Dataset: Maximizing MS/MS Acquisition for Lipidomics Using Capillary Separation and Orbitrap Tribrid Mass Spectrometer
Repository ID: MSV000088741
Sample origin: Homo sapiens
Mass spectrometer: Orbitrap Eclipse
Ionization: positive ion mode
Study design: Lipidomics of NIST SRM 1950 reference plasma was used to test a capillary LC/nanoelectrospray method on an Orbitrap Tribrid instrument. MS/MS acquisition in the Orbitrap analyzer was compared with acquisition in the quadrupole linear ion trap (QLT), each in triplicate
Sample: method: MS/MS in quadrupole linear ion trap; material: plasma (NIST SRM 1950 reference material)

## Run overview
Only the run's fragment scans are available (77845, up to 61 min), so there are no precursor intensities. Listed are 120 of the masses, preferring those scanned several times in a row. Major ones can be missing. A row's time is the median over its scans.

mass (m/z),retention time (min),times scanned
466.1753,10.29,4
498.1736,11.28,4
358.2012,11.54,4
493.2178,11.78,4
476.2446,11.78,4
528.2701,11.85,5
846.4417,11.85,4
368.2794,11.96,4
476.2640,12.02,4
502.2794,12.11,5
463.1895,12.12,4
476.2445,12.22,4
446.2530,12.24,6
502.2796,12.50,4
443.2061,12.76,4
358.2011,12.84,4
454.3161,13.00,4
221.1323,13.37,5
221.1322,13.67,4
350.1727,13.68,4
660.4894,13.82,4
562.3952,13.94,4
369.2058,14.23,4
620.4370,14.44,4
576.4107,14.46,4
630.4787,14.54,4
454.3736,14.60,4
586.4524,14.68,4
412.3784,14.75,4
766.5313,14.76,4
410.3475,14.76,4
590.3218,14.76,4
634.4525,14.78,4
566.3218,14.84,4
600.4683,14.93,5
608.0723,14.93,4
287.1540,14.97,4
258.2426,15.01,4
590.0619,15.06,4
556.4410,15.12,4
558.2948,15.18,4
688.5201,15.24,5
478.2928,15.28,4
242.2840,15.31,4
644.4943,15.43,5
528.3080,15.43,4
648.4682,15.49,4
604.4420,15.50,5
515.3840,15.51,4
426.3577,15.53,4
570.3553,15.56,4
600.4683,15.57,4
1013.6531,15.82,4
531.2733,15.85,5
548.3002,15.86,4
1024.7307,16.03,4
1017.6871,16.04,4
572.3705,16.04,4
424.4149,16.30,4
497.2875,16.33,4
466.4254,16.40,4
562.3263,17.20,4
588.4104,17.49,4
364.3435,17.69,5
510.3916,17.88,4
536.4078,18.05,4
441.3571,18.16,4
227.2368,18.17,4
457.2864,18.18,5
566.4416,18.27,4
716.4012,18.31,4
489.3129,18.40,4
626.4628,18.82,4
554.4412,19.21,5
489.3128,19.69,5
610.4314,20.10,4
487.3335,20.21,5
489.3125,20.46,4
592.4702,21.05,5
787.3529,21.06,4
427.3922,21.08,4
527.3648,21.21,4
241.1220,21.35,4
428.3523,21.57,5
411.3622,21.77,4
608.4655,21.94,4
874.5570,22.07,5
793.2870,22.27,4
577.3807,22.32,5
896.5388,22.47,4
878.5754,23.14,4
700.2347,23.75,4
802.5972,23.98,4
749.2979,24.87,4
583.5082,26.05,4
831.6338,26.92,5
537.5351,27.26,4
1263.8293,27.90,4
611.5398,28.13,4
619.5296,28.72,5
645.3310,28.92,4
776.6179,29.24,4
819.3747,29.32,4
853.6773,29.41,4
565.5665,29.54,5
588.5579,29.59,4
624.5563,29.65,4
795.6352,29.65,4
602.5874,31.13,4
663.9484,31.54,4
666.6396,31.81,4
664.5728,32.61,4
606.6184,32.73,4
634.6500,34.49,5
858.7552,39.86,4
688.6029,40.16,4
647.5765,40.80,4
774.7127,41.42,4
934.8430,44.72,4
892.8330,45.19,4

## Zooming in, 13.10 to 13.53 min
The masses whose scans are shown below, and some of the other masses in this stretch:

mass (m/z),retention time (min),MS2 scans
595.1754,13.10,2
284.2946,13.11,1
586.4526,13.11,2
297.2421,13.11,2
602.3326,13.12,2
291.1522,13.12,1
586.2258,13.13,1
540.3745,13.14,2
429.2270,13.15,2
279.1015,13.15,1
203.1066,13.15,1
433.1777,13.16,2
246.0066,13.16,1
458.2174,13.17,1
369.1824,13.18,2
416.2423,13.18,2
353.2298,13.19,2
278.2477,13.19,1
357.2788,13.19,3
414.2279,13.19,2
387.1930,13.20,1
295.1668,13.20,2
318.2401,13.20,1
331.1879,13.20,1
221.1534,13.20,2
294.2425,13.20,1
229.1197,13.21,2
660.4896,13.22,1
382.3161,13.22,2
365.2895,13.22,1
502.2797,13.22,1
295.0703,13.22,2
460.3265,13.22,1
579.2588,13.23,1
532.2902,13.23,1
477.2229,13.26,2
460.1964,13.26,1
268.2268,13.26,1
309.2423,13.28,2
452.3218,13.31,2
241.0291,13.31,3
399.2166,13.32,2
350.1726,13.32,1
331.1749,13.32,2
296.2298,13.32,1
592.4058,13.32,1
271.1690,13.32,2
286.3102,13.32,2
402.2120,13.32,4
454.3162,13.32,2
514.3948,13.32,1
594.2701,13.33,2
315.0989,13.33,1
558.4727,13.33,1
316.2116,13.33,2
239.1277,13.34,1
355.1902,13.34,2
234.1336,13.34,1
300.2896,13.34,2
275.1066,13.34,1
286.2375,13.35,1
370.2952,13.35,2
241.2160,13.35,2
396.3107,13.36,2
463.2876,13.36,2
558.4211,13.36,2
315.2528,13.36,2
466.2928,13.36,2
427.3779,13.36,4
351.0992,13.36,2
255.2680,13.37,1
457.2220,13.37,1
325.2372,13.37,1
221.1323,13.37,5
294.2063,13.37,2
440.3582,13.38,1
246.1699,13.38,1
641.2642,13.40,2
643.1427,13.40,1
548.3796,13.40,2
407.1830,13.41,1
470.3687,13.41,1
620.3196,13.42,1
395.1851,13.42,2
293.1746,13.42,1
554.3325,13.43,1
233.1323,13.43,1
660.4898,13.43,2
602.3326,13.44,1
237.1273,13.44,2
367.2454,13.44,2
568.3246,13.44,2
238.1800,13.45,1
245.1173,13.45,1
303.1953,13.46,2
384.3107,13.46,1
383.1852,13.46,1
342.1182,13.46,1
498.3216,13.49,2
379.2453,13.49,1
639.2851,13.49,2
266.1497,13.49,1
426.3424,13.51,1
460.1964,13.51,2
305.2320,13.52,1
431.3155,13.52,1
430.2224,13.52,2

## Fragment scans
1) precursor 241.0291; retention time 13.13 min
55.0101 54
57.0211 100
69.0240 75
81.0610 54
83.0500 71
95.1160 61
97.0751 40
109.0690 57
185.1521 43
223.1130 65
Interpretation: Ion formula probably C12H10NaO2S+. Another ion of the same compound would help confirm this. Much of the strong signal is not assigned to this ion.

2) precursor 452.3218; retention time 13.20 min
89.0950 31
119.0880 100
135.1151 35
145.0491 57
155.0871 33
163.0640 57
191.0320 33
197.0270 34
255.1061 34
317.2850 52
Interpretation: No confident match or formula.

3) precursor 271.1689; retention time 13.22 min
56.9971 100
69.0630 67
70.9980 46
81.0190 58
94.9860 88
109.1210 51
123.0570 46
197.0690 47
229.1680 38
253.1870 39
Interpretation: No annotation.

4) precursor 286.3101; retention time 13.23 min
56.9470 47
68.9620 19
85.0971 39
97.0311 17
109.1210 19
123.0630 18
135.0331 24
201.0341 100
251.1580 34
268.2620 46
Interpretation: No confident match or formula.

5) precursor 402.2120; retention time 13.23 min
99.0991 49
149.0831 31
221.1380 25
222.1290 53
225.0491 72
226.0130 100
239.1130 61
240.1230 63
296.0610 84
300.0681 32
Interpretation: Reads as siloxane background ion. This scan alone may not settle the call.

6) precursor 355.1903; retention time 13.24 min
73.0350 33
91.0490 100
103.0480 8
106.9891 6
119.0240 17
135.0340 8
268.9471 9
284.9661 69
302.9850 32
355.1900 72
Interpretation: Reads as siloxane background ion. This scan alone may not settle the call.

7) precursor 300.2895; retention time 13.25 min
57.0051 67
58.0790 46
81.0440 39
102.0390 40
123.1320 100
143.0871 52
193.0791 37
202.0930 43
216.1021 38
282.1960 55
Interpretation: Ion formula probably C18H38NO2+.

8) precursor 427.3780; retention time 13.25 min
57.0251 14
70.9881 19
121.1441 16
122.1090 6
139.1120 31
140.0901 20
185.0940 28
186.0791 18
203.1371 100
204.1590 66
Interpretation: Ion formula probably C26H51O4+. Much of the strong signal is not assigned to this ion.

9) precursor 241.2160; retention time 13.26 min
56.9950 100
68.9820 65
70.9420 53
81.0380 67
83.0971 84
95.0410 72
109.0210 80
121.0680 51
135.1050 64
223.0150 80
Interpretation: Ion formula probably C15H29O2+. This scan alone may not settle the call. Much of the strong signal is not assigned to this ion.

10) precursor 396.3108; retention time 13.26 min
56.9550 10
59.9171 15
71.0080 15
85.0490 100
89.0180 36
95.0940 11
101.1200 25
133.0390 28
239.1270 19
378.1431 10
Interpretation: Ion formula probably C23H42NO4+.

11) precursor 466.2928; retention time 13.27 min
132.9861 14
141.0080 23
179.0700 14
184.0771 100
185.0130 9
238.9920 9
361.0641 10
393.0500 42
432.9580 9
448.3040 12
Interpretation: Ion formula probably C22H45NO7P+.

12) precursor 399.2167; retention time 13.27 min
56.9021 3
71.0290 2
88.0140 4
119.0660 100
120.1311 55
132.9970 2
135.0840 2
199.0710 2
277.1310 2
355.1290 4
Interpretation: Ion formula probably C24H31O5+. This scan alone may not settle the call. Much of the strong signal is not assigned to this ion.

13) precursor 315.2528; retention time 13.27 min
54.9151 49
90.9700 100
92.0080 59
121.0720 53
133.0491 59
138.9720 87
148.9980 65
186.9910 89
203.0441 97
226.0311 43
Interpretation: Ion formula probably C18H35O4+. Much of the strong signal is not assigned to this ion.

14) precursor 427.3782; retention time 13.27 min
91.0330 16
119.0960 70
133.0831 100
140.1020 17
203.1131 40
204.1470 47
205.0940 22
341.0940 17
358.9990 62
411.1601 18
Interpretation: Composition C26H51O4+; not identified further. This scan alone may not settle the call. Much of the strong signal is not assigned to this ion.

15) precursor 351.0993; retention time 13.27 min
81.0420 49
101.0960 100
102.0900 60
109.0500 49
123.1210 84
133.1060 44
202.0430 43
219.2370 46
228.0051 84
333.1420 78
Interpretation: Unknown.

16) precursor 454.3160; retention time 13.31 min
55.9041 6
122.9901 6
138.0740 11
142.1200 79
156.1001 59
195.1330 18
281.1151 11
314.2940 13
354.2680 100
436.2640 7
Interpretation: Ion formula probably C25H44NO6+. This scan alone may not settle the call. Much of the strong signal is not assigned to this ion.

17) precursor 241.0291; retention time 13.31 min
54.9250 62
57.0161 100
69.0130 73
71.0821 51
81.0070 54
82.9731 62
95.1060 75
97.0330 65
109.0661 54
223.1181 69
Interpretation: Not annotated.

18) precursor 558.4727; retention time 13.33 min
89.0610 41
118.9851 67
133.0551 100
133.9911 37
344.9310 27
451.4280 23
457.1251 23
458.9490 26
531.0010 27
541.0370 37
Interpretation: Ion formula probably C32H64NO6+. Much of the strong signal is not assigned to this ion.

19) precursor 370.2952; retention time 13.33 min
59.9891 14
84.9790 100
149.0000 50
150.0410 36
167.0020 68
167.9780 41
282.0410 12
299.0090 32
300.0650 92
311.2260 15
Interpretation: Ion formula probably C21H40NO4+. Much of the strong signal is not assigned to this ion.

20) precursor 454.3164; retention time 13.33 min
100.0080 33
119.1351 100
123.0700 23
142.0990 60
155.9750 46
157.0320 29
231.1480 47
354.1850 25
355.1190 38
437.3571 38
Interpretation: Ion formula probably C25H44NO6+. This scan alone may not settle the call. Much of the strong signal is not assigned to this ion.

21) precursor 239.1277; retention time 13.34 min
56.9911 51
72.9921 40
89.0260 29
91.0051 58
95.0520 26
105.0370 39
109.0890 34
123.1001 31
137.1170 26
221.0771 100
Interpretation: Ion formula probably C13H19O4+. Another ion of the same compound would help confirm this. Much of the strong signal is not assigned to this ion.

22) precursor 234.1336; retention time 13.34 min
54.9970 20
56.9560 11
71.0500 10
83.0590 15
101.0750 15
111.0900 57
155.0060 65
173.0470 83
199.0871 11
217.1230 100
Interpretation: Ion formula probably C10H20NO5+. Much of the strong signal is not assigned to this ion.

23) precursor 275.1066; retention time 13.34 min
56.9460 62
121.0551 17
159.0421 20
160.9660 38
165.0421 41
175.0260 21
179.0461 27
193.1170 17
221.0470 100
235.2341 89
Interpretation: Composition C19H15O2+; not identified further. This scan alone may not settle the call. Much of the strong signal is not assigned to this ion.

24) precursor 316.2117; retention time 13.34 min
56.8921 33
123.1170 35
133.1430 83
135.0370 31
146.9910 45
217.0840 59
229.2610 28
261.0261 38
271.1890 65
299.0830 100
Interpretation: Ion formula probably C16H30NO5+. Much of the strong signal is not assigned to this ion.

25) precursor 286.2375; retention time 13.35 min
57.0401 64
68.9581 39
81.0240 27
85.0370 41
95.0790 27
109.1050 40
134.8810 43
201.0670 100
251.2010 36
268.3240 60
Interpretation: Ion formula probably C16H32NO3+. Much of the strong signal is not assigned to this ion.

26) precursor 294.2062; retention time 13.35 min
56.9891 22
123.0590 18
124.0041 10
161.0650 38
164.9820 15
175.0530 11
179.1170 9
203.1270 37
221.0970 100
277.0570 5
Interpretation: Ion formula probably C17H28NO3+. Much of the strong signal is not assigned to this ion.

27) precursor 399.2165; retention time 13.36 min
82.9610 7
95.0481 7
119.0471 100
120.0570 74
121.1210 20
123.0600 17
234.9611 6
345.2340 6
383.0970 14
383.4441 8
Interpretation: Ion formula probably C24H31O5+. Much of the strong signal is not assigned to this ion.

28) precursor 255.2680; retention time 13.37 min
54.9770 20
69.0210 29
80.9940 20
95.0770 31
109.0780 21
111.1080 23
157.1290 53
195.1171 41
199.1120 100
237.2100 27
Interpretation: No annotation.

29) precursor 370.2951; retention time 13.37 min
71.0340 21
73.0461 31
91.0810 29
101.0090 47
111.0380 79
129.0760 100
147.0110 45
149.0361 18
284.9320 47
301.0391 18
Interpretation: Composition C21H40NO4+; not identified further. This scan alone may not settle the call. Much of the strong signal is not assigned to this ion.

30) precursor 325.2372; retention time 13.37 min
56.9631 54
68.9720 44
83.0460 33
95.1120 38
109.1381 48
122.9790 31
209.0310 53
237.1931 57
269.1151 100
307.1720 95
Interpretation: Not annotated.

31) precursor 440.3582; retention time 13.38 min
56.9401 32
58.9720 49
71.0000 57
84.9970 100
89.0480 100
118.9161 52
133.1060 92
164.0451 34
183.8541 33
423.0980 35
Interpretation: Not annotated.

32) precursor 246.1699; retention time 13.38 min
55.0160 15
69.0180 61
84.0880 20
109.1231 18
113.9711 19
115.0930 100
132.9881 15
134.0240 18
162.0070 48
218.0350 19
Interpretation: Ion formula probably C12H24NO4+. Much of the strong signal is not assigned to this ion.

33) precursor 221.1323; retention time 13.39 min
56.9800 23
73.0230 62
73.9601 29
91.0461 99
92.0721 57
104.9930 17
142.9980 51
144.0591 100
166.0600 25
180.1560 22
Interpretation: Not annotated.

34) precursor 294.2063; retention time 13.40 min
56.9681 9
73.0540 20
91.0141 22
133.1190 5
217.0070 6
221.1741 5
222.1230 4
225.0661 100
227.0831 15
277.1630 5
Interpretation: Ion formula probably C17H28NO3+. Much of the strong signal is not assigned to this ion.

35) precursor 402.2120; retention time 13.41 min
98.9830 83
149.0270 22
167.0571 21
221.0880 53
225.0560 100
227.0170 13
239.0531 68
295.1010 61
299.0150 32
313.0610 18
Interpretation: Reads as siloxane background ion. This scan alone may not settle the call.

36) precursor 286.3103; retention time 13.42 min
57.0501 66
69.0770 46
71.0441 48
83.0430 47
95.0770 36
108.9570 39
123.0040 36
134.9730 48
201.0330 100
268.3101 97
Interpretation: Unassigned.

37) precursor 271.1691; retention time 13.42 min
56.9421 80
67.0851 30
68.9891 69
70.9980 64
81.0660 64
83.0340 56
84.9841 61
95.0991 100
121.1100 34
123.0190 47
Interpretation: Not annotated.

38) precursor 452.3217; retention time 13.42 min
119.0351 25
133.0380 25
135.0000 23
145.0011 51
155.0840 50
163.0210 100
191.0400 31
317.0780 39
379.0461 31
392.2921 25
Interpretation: Unassigned.

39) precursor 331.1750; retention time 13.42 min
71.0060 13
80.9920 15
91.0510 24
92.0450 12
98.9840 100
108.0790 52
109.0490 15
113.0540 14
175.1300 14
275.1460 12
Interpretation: No confident match or formula.

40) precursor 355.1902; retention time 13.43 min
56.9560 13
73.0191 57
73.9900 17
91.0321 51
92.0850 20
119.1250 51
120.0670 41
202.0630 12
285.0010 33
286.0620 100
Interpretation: Reads as siloxane background ion. This scan alone may not settle the call.

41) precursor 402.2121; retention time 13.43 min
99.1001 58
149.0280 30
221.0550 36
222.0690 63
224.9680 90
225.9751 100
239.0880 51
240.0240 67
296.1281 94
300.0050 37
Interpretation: Reads as siloxane background ion. This scan alone may not settle the call.

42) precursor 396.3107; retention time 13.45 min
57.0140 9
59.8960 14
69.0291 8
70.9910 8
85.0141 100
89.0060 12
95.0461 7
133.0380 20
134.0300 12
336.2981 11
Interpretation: Ion formula probably C23H42NO4+. This scan alone may not settle the call.

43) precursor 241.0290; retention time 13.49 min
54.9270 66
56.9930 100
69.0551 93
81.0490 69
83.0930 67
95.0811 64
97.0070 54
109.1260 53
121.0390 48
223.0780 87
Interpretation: Unassigned.

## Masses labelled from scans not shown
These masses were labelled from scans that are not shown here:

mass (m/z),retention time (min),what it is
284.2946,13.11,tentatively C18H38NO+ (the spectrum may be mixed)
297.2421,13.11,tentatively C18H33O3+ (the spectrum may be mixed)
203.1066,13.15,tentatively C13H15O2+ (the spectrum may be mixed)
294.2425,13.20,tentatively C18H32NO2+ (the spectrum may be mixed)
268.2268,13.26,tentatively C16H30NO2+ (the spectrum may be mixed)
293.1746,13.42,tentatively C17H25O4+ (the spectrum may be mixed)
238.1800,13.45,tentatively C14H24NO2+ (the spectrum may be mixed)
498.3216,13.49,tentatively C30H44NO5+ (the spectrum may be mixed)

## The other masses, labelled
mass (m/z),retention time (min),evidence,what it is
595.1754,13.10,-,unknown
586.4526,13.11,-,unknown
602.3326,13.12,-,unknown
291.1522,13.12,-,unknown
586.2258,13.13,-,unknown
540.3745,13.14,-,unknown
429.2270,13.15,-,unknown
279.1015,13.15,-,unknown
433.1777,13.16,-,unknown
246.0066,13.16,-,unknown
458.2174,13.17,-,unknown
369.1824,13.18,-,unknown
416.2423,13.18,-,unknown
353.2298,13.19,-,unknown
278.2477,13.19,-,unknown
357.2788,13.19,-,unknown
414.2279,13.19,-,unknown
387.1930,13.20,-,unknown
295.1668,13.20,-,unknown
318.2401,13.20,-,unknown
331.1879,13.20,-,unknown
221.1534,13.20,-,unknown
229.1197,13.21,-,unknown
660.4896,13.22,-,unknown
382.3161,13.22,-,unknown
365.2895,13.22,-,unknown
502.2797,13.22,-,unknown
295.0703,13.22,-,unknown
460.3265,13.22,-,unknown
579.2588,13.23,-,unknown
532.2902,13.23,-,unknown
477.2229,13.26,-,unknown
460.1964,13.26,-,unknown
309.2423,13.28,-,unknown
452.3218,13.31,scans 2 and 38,unknown
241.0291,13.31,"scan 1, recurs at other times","tentatively C12H10NaO2S+ (the spectrum may be mixed) (perhaps background, or a peak's tail)"
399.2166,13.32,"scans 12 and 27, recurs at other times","tentatively C24H31O5+ (the spectrum may be mixed) (perhaps background, or a peak's tail)"
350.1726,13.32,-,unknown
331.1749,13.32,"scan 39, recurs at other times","unknown (perhaps background, or a peak's tail)"
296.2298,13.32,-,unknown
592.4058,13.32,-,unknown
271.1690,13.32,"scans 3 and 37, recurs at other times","unknown (perhaps background, or a peak's tail)"
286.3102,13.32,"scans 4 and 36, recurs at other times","unknown (perhaps background, or a peak's tail)"
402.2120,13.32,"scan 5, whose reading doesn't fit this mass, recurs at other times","unknown (perhaps background, or a peak's tail)"
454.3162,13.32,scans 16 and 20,tentatively C25H44NO6+ (the spectrum may be mixed)
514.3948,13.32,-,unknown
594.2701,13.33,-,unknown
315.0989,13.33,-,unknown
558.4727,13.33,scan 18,tentatively C32H64NO6+ (the spectrum may be mixed)
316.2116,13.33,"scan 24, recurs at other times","tentatively C16H30NO5+ (the spectrum may be mixed) (perhaps background, or a peak's tail)"
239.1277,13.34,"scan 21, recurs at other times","tentatively C13H19O4+ (the spectrum may be mixed) (perhaps background, or a peak's tail)"
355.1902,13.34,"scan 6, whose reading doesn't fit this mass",unknown
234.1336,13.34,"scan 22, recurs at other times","tentatively C10H20NO5+ (the spectrum may be mixed) (perhaps background, or a peak's tail)"
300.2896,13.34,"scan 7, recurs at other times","tentatively C18H38NO2+ (perhaps background, or a peak's tail)"
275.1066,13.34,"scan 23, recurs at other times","probably C19H15O2+ (the spectrum may be mixed) (perhaps background, or a peak's tail)"
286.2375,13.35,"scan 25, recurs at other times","tentatively C16H32NO3+ (the spectrum may be mixed) (perhaps background, or a peak's tail)"
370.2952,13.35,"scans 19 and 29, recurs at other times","tentatively C21H40NO4+ (the spectrum may be mixed) (perhaps background, or a peak's tail)"
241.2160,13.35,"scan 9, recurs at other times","tentatively C15H29O2+ (the spectrum may be mixed) (perhaps background, or a peak's tail)"
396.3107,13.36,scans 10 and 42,tentatively C23H42NO4+
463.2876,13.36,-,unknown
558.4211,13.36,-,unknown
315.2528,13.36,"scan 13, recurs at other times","tentatively C18H35O4+ (the spectrum may be mixed) (perhaps background, or a peak's tail)"
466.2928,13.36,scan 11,tentatively C22H45NO7P+
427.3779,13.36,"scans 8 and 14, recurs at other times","tentatively C26H51O4+ (the spectrum may be mixed) (perhaps background, or a peak's tail)"
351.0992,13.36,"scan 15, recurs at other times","unknown (perhaps background, or a peak's tail)"
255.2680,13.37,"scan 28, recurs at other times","unknown (perhaps background, or a peak's tail)"
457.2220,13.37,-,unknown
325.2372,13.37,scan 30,unknown
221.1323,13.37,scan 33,unknown
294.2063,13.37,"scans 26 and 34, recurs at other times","tentatively C17H28NO3+ (the spectrum may be mixed) (perhaps background, or a peak's tail)"
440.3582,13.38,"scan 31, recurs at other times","unknown (perhaps background, or a peak's tail)"
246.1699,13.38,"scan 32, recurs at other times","tentatively C12H24NO4+ (the spectrum may be mixed) (perhaps background, or a peak's tail)"
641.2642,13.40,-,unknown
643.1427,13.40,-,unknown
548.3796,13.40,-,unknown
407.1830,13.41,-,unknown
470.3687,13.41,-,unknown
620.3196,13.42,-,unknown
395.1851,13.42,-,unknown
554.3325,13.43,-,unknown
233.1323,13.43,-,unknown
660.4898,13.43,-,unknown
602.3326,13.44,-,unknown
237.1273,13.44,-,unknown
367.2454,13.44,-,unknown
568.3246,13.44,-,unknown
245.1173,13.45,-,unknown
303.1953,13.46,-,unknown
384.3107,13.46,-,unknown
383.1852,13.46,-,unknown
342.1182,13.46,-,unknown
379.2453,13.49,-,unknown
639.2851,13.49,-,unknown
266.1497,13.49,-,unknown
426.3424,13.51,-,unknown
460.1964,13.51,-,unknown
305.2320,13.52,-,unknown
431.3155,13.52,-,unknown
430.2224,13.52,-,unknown